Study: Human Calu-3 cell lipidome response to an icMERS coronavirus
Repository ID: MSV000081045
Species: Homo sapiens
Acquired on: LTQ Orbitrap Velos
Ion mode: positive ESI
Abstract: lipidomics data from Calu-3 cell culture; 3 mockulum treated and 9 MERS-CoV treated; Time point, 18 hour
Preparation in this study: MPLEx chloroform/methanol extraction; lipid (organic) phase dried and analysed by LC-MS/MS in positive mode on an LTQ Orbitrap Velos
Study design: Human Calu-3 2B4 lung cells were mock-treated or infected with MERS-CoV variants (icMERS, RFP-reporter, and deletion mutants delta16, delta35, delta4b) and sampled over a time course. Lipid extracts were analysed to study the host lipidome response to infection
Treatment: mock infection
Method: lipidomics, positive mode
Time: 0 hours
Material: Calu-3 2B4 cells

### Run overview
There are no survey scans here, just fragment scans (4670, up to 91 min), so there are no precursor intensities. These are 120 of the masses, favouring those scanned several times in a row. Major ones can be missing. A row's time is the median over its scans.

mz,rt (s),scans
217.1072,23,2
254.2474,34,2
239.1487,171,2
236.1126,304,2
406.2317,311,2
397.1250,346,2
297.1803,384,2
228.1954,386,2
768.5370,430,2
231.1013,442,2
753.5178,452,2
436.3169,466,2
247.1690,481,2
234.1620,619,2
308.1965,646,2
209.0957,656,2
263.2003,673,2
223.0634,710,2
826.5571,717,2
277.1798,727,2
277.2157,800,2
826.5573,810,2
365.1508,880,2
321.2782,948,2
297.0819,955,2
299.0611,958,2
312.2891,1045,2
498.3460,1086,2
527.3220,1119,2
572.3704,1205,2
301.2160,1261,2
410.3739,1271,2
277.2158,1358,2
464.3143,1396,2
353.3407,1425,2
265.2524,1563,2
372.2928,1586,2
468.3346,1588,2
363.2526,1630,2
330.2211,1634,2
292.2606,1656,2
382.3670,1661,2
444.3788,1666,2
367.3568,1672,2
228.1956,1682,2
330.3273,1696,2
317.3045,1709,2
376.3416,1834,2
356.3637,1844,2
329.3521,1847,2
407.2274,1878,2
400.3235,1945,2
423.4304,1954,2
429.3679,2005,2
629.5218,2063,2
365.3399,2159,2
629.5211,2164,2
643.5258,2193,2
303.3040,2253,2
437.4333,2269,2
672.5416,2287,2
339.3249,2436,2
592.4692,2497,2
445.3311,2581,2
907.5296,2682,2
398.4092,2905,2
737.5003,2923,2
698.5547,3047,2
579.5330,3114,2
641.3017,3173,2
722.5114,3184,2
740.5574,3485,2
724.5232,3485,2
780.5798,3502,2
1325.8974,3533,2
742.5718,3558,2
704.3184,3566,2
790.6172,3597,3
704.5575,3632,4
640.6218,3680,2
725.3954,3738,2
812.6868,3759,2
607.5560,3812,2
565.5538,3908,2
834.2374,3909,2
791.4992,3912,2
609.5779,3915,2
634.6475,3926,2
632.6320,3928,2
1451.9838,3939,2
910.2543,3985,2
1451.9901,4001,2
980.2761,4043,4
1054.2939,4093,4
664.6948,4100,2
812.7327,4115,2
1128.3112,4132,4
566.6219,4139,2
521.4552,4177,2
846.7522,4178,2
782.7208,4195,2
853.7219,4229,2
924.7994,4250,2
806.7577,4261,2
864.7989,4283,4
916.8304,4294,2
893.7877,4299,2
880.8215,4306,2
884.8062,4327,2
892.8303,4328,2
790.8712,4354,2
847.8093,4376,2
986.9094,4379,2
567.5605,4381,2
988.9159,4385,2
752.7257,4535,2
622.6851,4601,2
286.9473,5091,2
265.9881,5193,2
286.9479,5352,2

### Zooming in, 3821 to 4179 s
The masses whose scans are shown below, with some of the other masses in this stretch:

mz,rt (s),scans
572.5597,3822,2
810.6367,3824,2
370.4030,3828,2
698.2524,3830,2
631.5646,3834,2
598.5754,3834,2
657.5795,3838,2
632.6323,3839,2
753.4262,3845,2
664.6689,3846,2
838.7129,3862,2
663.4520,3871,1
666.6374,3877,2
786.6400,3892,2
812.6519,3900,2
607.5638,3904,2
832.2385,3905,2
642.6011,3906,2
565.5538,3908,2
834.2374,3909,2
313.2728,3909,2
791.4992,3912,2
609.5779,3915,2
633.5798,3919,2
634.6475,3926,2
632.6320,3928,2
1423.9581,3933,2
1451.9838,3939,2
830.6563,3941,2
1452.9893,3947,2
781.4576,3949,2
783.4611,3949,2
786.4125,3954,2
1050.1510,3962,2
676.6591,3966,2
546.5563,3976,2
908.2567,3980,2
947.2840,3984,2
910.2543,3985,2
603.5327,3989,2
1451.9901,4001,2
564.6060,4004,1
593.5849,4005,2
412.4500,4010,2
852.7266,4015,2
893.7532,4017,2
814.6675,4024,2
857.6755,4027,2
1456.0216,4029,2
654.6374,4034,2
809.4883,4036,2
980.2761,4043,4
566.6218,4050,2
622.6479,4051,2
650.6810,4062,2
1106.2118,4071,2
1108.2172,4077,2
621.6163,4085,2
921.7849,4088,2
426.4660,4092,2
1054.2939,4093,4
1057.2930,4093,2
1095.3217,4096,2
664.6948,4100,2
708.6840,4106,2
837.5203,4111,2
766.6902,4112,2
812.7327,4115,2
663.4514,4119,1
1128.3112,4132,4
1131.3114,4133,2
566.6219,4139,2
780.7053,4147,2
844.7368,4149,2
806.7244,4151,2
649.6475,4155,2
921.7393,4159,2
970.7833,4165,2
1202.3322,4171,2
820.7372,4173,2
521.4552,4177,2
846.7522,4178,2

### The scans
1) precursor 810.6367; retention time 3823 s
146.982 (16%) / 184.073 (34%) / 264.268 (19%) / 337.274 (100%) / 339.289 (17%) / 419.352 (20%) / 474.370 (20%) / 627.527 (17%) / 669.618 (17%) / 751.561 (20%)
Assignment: Ion formula probably C47H89NO7P+. (p = 0.59).
Peak formulas, by exact mass: 184.073 = C5H15NO4P+ | 264.268 = C18H34N+ | 337.274 = C21H37O3+ | 339.289 = C21H39O3+ | 419.352 = C27H47O3+ | 474.370 = C26H53NO4P+ | 669.618 = C45H81O3+ | 751.561 = C44H80O7P+ (C3H9N lost)

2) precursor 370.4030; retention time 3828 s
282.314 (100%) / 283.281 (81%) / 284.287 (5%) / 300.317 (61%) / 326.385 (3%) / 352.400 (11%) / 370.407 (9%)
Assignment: Ion formula C24H52NO+; adduct and structure open. A better scan would help confirm this. Much of the strong signal is not assigned to this ion.

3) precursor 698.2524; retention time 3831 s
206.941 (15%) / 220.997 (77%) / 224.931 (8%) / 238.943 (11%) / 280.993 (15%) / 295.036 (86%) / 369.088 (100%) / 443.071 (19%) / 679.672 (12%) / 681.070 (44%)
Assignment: Likely siloxane background ion. A better scan would help confirm this. (p = 0.93)

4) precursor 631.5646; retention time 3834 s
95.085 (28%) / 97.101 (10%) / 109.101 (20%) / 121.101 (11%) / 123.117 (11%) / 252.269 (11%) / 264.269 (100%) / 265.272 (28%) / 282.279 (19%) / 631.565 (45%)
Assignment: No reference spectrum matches. No confident formula. By mass alone: 123.117 C9H15+, 121.101 C9H13+, 109.101 C8H13+, 97.101 C7H13+, 95.085 C7H11+.

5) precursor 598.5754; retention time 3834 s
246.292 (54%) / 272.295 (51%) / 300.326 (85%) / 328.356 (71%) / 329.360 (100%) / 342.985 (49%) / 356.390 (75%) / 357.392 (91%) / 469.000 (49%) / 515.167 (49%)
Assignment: Ion formula probably C37H76NO4+.

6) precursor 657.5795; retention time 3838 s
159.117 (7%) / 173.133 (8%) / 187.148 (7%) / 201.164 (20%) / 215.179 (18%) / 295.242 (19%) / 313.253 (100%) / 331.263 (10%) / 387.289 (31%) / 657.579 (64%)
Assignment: Ion formula C43H77O4+; adduct and structure open. (p = 1.00).
Peak formulas, by exact mass: 159.117 = C12H15+ | 173.133 = C13H17+ | 187.148 = C14H19+ | 201.164 = C15H21+ | 215.179 = C16H23+ | 295.242 = C22H31+ | 313.253 = C22H33O+ | 331.263 = C22H35O2+ | 387.289 = C25H39O3+ | 657.579 = precursor

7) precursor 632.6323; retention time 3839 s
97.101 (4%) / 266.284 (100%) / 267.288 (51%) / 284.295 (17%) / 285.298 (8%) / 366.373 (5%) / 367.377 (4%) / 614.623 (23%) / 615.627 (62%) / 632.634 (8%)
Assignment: C42H82NO2+; most likely C42H81NO2 as [M+H]+. No structure assigned. (p = 0.72).
Peak formulas, by exact mass: 266.284 = C18H36N+ | 284.295 = C18H38NO+ | 366.373 = C24H48NO+ | 614.623 = C42H80NO+ (H2O lost) | 632.634 = precursor
Ranked candidates for C42H81NO2 [M+H]+: N-[(E,2S,3R)-3-hydroxyoctadec-4-en-2-yl]tetracos-15-enamide, CCCCCCCCC=CCCCCCCCCCCCCCC(=O)NC(C)C(O)C=CCCCCCCCCCCCCC, p=12% | something else, p=88%

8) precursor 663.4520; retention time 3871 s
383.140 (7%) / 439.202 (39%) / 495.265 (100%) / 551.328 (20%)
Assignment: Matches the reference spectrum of Tris(2,4-di-tert-butylphenyl)phosphate. Formula C42H63O4P, ion [M+H]+, structure CC(C)(C)c1ccc(OP(=O)(Oc2ccc(C(C)(C)C)cc2C(C)(C)C)Oc2ccc(C(C)(C)C)cc2C(C)(C)C)c(C(C)(C)C)c1. Stereochemistry is not determined. Class: Organic acids and derivatives / Organic phosphoric acids and derivatives.
Peak formulas, by exact mass: 383.140 = C22H24O4P+ | 439.202 = C26H32O4P+ | 495.265 = C30H40O4P+ | 551.328 = C34H48O4P+

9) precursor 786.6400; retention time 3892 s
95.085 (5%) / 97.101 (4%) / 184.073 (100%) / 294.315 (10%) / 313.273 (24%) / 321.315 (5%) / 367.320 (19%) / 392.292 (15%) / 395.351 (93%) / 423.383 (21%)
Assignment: Ion formula C45H89NO7P+; adduct and structure open. (p = 1.00).
Peak formulas, by exact mass: 95.085 = C7H11+ | 97.101 = C7H13+ | 184.073 = C5H15NO4P+ | 294.315 = C20H40N+ | 313.273 = C19H37O3+ | 321.315 = C22H41O+ | 367.320 = C23H43O3+ | 392.292 = C20H43NO4P+ | 395.351 = C25H47O3+ | 423.383 = C27H51O3+

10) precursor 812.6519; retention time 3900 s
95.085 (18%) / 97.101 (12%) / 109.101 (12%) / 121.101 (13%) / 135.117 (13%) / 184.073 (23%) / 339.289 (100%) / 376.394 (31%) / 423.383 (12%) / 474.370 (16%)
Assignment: C47H91NO7P+; most likely C47H90NO7P as [M+H]+. No structure assigned. (p = 0.97). Likely class: Glycerophospholipids.
Peak formulas, by exact mass: 95.085 = C7H11+ | 97.101 = C7H13+ | 109.101 = C8H13+ | 121.101 = C9H13+ | 135.117 = C10H15+ | 184.073 = C5H15NO4P+ | 339.289 = C21H39O3+ | 376.394 = C26H50N+ | 423.383 = C27H51O3+ | 474.370 = C26H53NO4P+

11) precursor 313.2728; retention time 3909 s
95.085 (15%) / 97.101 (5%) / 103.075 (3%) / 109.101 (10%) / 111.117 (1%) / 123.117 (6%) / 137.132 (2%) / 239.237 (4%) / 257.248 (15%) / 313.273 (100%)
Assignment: Ion formula C19H37O3+; adduct and structure open. (p = 1.00).
Peak formulas, by exact mass: 95.085 = C7H11+ | 97.101 = C7H13+ | 103.075 = C5H11O2+ | 109.101 = C8H13+ | 111.117 = C8H15+ | 123.117 = C9H15+ | 137.132 = C10H17+ | 239.237 = C16H31O+ (C3H6O2 lost) | 257.248 = C16H33O2+ (C3H4O lost) | 313.273 = precursor

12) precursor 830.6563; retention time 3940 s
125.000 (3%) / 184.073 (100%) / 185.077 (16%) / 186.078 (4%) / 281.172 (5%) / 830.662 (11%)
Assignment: Lipid PC 39:1 (C47H92NO8P, [M+H]+); chains and positions are not fixed. (p = 0.95).
Peak formulas, by exact mass: 184.073 = C5H15NO4P+ | 830.662 = precursor

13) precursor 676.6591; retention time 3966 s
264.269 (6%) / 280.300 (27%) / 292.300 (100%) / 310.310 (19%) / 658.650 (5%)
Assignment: C44H86NO3+; most likely C44H85NO3 as [M+H]+. No structure assigned. (p = 0.99).
Peak formulas, by exact mass: 264.269 = C18H34N+ | 280.300 = C19H38N+ | 292.300 = C20H38N+ | 310.310 = C20H40NO+ | 658.650 = C44H84NO2+ (H2O lost)

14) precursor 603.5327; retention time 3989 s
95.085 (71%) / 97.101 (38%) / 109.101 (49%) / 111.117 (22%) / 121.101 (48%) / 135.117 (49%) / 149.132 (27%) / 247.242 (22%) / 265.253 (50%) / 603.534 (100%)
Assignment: C39H71O4+; most likely C39H72O5 as [M+H-H2O]+. No structure assigned. (p = 0.96). Likely class: Glycerolipids.
Peak formulas, by exact mass: 95.085 = C7H11+ | 97.101 = C7H13+ | 109.101 = C8H13+ | 111.117 = C8H15+ | 121.101 = C9H13+ | 135.117 = C10H15+ | 149.132 = C11H17+ | 247.242 = C18H31+ | 265.253 = C18H33O+ | 603.534 = precursor

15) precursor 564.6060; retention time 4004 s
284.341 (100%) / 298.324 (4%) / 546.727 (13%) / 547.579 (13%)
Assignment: Ion formula C38H78NO+; adduct and structure open. A better scan would help confirm this.

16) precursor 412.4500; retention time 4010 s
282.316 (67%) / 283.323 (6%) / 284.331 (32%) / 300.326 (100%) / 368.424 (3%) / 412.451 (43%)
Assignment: C27H58NO+; most likely C27H58NO as [M]+. No structure assigned. (p = 0.92). Likely class: Organonitrogen compounds.
Peak formulas, by exact mass: 282.316 = C19H40N+ | 284.331 = C19H42N+ | 300.326 = C19H42NO+ | 412.451 = precursor

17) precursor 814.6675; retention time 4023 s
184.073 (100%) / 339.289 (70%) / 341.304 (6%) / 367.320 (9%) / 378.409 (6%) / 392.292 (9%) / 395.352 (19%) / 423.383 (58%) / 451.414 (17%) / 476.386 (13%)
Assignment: Ion formula C47H93NO7P+; adduct and structure open. (p = 0.97). Likely class: Glycerophospholipids.
Peak formulas, by exact mass: 184.073 = C5H15NO4P+ | 339.289 = C21H39O3+ | 341.304 = C21H41O3+ | 367.320 = C23H43O3+ | 378.409 = C26H52N+ | 392.292 = C20H43NO4P+ | 395.352 = C25H47O3+ | 423.383 = C27H51O3+ | 451.414 = C29H55O3+ | 476.386 = C26H55NO4P+

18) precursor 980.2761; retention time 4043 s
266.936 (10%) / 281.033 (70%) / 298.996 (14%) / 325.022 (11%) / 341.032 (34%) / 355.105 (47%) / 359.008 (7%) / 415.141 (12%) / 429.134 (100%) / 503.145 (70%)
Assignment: Likely siloxane background ion. A better scan would help confirm this. (p = 0.93)

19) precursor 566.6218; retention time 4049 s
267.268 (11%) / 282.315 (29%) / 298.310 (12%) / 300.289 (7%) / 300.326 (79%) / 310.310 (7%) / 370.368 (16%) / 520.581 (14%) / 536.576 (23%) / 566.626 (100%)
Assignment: Ion formula probably C38H80NO+. A better scan would help confirm this. (p = 0.68).
Peak formulas, by exact mass: 267.268 = C18H35O+ | 282.315 = C19H40N+ | 298.310 = C19H40NO+ | 300.326 = C19H42NO+ | 520.581 = C36H74N+ (C2H6O lost) | 536.576 = C36H74NO+ (C2H6 lost) | 566.626 = precursor

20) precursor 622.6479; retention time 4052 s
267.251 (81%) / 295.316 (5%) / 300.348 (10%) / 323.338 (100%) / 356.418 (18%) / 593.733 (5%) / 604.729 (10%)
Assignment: Ion formula probably C41H84NO2+. A better scan would help confirm this. Much of the strong signal is not assigned to this ion.

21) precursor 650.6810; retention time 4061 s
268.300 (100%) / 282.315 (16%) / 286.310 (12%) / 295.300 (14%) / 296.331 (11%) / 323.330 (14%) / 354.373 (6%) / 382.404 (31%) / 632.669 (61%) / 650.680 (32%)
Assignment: C43H88NO2+; most likely C43H87NO2 as [M+H]+. No structure assigned. (p = 0.92).
Peak formulas, by exact mass: 268.300 = C18H38N+ | 282.315 = C19H40N+ | 286.310 = C18H40NO+ | 295.300 = C20H39O+ | 296.331 = C20H42N+ | 323.330 = C22H43O+ | 354.373 = C23H48NO+ | 382.404 = C25H52NO+ | 632.669 = C43H86NO+ (H2O lost) | 650.680 = precursor
Ranked candidates for C43H87NO2 [M+H]+: CCCCCCCCCCCCCCCCCCCCCCCCC(=O)NC(C)C(O)CCCCCCCCCCCCCCC (in silico), p=11% | CCCCCCCCCCCCCCCCCCCCCCCCC(=O)NCCC(O)CCCCCCCCCCCCCCC (in silico), p=3% | something else, p=86%

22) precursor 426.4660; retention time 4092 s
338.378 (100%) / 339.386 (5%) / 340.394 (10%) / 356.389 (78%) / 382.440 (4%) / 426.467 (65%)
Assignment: Ion formula C28H60NO+; adduct and structure open. (p = 0.98). Likely class: Organonitrogen compounds.
Peak formulas, by exact mass: 338.378 = C23H48N+ (C5H12O lost) | 340.394 = C23H50N+ (C5H10O lost) | 356.389 = C23H50NO+ (C5H10 lost) | 382.440 = C26H56N+ (C2H4O lost) | 426.467 = precursor

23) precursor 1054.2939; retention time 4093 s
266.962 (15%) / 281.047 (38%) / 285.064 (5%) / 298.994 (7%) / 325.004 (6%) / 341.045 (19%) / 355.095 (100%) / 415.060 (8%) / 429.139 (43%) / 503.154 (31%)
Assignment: Likely siloxane background ion. A better scan would help confirm this. (p = 0.93)

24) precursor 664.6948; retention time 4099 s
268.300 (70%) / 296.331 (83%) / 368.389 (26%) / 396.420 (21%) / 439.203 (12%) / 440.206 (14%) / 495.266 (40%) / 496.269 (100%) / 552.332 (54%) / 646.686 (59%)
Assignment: C44H90NO2+; most likely C44H89NO2 as [M+H]+. No structure assigned. (p = 0.74).
Peak formulas, by exact mass: 268.300 = C18H38N+ | 296.331 = C20H42N+ | 368.389 = C24H50NO+ | 396.420 = C26H54NO+ | 646.686 = C44H88NO+ (H2O lost)

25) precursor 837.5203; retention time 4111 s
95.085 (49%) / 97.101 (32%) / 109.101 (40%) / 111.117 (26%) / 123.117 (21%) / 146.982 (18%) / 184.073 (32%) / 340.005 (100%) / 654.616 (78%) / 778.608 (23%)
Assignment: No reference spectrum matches. No confident formula. By mass alone: 123.117 C9H15+, 111.117 C8H15+, 109.101 C8H13+, 97.101 C7H13+, 95.085 C7H11+.

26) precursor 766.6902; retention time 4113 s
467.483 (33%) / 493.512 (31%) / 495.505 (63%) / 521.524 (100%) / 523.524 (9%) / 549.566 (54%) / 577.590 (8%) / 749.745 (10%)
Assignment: Ion formula C47H92NO6+; adduct and structure open. A better scan would help confirm this.

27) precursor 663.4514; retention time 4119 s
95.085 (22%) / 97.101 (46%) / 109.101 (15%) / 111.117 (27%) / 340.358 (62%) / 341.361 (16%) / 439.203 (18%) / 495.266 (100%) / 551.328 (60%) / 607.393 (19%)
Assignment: C42H64O4P+; most likely C42H63O4P as [M+H]+. No structure assigned. (p = 0.93).
Peak formulas, by exact mass: 95.085 = C7H11+ | 97.101 = C7H13+ | 109.101 = C8H13+ | 111.117 = C8H15+ | 439.203 = C26H32O4P+ | 495.266 = C30H40O4P+ | 551.328 = C34H48O4P+ | 607.393 = C38H56O4P+ (C4H8 lost)
Ranked candidates for C42H63O4P [M+H]+: Tris(2,4-di-tert-butylphenyl)phosphate, CC(C)(C)c1ccc(OP(=O)(Oc2ccc(C(C)(C)C)cc2C(C)(C)C)Oc2ccc(C(C)(C)C)cc2C(C)(C)C)c(C(C)(C)C)c1, p=11% | something else, p=89%

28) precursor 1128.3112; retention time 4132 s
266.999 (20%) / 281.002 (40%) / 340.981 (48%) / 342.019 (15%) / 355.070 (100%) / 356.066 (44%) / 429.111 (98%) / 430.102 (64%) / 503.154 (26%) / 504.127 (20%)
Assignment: Likely siloxane background ion. A better scan would help confirm this. (p = 0.93)

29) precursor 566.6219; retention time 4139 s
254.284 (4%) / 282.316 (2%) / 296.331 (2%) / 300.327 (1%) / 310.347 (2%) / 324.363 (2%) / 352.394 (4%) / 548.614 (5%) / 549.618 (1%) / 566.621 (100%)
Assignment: C38H80NO+; most likely C38H79NO as [M+H]+. No structure assigned. (p = 0.95).
Peak formulas, by exact mass: 254.284 = C17H36N+ | 282.316 = C19H40N+ | 296.331 = C20H42N+ | 300.327 = C19H42NO+ | 310.347 = C21H44N+ | 324.363 = C22H46N+ | 352.394 = C24H50N+ | 548.614 = C38H78N+ (H2O lost) | 566.621 = precursor

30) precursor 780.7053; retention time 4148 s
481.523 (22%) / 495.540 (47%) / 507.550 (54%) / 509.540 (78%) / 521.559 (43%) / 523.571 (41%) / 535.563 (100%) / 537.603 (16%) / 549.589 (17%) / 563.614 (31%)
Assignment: Ion formula C48H94NO6+; adduct and structure open. A better scan would help confirm this.

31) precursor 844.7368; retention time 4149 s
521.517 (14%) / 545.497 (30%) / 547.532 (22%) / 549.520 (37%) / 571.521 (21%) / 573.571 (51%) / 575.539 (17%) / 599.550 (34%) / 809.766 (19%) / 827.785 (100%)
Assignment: Ion formula probably C53H98NO6+.

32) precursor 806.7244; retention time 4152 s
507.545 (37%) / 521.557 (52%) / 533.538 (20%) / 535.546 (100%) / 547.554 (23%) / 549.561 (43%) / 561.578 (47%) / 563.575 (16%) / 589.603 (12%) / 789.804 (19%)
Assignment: Ion formula probably C50H96NO6+. A better scan would help confirm this.

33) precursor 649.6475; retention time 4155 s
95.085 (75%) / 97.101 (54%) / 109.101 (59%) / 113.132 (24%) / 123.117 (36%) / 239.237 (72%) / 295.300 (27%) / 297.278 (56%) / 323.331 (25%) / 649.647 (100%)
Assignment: Ion formula probably C43H85O3+. Another ion of the same compound would help confirm this. (p = 0.58).
Peak formulas, by exact mass: 95.085 = C7H11+ | 97.101 = C7H13+ | 109.101 = C8H13+ | 113.132 = C8H17+ | 123.117 = C9H15+ | 239.237 = C16H31O+ | 295.300 = C20H39O+ | 297.278 = C19H37O2+ | 323.331 = C22H43O+ | 649.647 = precursor

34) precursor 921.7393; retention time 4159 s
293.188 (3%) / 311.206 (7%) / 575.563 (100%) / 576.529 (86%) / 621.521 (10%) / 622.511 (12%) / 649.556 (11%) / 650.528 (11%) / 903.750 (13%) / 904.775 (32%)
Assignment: Ion formula probably C54H102N2O7P+. Another ion of the same compound would help confirm this. (p = 0.57).
Peak formulas, by exact mass: 649.556 = C40H76NO3P+• | 650.528 = C39H73NO4P+

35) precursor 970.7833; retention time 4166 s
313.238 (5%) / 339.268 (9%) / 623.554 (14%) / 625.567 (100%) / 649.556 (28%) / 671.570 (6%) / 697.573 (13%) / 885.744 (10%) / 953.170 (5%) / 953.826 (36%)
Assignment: Ion formula probably C63H104NO6+.

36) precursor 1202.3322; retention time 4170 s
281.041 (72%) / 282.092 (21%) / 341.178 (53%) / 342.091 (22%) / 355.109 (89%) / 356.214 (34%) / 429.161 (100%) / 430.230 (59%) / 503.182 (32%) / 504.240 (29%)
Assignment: Likely siloxane background ion. A better scan would help confirm this. (p = 0.93)

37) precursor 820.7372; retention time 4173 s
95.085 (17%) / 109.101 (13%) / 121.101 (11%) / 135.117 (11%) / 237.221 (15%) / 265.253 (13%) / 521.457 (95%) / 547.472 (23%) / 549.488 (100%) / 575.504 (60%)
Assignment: triacylglycerol; TG 48:2; C51H94O6; [M+NH4]+.
Peak formulas, by exact mass: 95.085 = C7H11+ | 109.101 = C8H13+ | 121.101 = C9H13+ | 135.117 = C10H15+ | 237.221 = C16H29O+ | 265.253 = C18H33O+ | 521.457 = C33H61O4+ | 547.472 = C35H63O4+ | 549.488 = C35H65O4+ | 575.504 = C37H67O4+

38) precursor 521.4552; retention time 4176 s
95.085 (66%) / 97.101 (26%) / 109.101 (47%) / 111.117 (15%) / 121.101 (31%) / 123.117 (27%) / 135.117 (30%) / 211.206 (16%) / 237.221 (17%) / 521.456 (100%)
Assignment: Ion formula C33H61O4+; adduct and structure open. (p = 1.00). Likely class: Glycerolipids.
Peak formulas, by exact mass: 95.085 = C7H11+ | 97.101 = C7H13+ | 109.101 = C8H13+ | 111.117 = C8H15+ | 121.101 = C9H13+ | 123.117 = C9H15+ | 135.117 = C10H15+ | 211.206 = C14H27O+ | 237.221 = C16H29O+ | 521.456 = precursor

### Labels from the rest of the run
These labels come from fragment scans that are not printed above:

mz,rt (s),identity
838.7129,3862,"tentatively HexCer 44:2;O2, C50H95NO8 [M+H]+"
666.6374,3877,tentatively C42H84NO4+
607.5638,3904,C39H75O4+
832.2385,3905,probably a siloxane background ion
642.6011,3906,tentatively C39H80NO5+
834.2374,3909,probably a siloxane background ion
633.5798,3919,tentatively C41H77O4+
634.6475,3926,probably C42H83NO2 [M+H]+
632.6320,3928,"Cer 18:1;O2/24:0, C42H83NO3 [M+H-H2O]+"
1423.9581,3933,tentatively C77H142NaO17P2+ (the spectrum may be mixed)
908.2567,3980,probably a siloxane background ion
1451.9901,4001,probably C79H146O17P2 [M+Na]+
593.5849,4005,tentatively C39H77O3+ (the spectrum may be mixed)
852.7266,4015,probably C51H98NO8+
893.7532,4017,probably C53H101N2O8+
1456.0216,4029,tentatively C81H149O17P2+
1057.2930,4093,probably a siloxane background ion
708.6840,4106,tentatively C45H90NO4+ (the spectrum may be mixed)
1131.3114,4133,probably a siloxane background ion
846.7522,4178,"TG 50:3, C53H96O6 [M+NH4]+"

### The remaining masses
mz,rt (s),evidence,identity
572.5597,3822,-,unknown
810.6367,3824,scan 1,tentatively C47H89NO7P+
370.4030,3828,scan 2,probably C24H52NO+ (the spectrum may be mixed)
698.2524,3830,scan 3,probably a siloxane background ion
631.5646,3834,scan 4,unknown
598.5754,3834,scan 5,tentatively C37H76NO4+
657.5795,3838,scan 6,C43H77O4+
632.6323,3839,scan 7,probably C42H81NO2 [M+H]+
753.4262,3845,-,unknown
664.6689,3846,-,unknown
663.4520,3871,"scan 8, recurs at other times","putatively Tris(2,4-di-tert-butylphenyl)phosphate, C42H63O4P [M+H]+, usually a lab contaminant (perhaps background, or a peak's tail)"
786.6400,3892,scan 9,C45H89NO7P+
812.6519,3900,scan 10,probably C47H90NO7P [M+H]+
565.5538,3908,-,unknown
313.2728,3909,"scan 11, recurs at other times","C19H37O3+ (perhaps background, or a peak's tail)"
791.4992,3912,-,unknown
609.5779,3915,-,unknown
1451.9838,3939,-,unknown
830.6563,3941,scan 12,"PC 39:1, C47H92NO8P [M+H]+"
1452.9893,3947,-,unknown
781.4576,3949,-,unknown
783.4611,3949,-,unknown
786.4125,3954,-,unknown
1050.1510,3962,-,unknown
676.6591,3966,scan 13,probably C44H85NO3 [M+H]+
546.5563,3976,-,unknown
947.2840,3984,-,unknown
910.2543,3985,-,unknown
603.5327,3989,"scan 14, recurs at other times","probably C39H72O5 [M+H-H2O]+ (perhaps background, or a peak's tail)"
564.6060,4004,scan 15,probably C38H78NO+
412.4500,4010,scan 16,probably C27H58NO [M]+
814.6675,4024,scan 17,C47H93NO7P+
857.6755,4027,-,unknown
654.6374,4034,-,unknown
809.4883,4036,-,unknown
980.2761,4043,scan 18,probably a siloxane background ion
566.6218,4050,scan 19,tentatively C38H80NO+
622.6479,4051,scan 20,tentatively C41H84NO2+ (the spectrum may be mixed)
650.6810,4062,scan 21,probably C43H87NO2 [M+H]+
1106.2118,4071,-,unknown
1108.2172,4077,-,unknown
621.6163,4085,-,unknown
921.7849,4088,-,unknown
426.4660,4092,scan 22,C28H60NO+
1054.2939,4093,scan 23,probably a siloxane background ion
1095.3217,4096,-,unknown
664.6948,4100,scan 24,probably C44H89NO2 [M+H]+
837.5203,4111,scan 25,unknown
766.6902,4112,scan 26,probably C47H92NO6+
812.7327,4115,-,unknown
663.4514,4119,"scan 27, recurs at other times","probably C42H63O4P [M+H]+ (perhaps background, or a peak's tail)"
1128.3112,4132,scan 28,probably a siloxane background ion
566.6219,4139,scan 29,probably C38H79NO [M+H]+
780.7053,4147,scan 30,probably C48H94NO6+
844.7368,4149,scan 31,tentatively C53H98NO6+
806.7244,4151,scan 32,tentatively C50H96NO6+
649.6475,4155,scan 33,tentatively C43H85O3+
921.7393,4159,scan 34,tentatively C54H102N2O7P+
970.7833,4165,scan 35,tentatively C63H104NO6+
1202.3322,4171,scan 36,probably a siloxane background ion
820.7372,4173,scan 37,"TG 48:2, C51H94O6 [M+NH4]+"
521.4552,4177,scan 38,C33H61O4+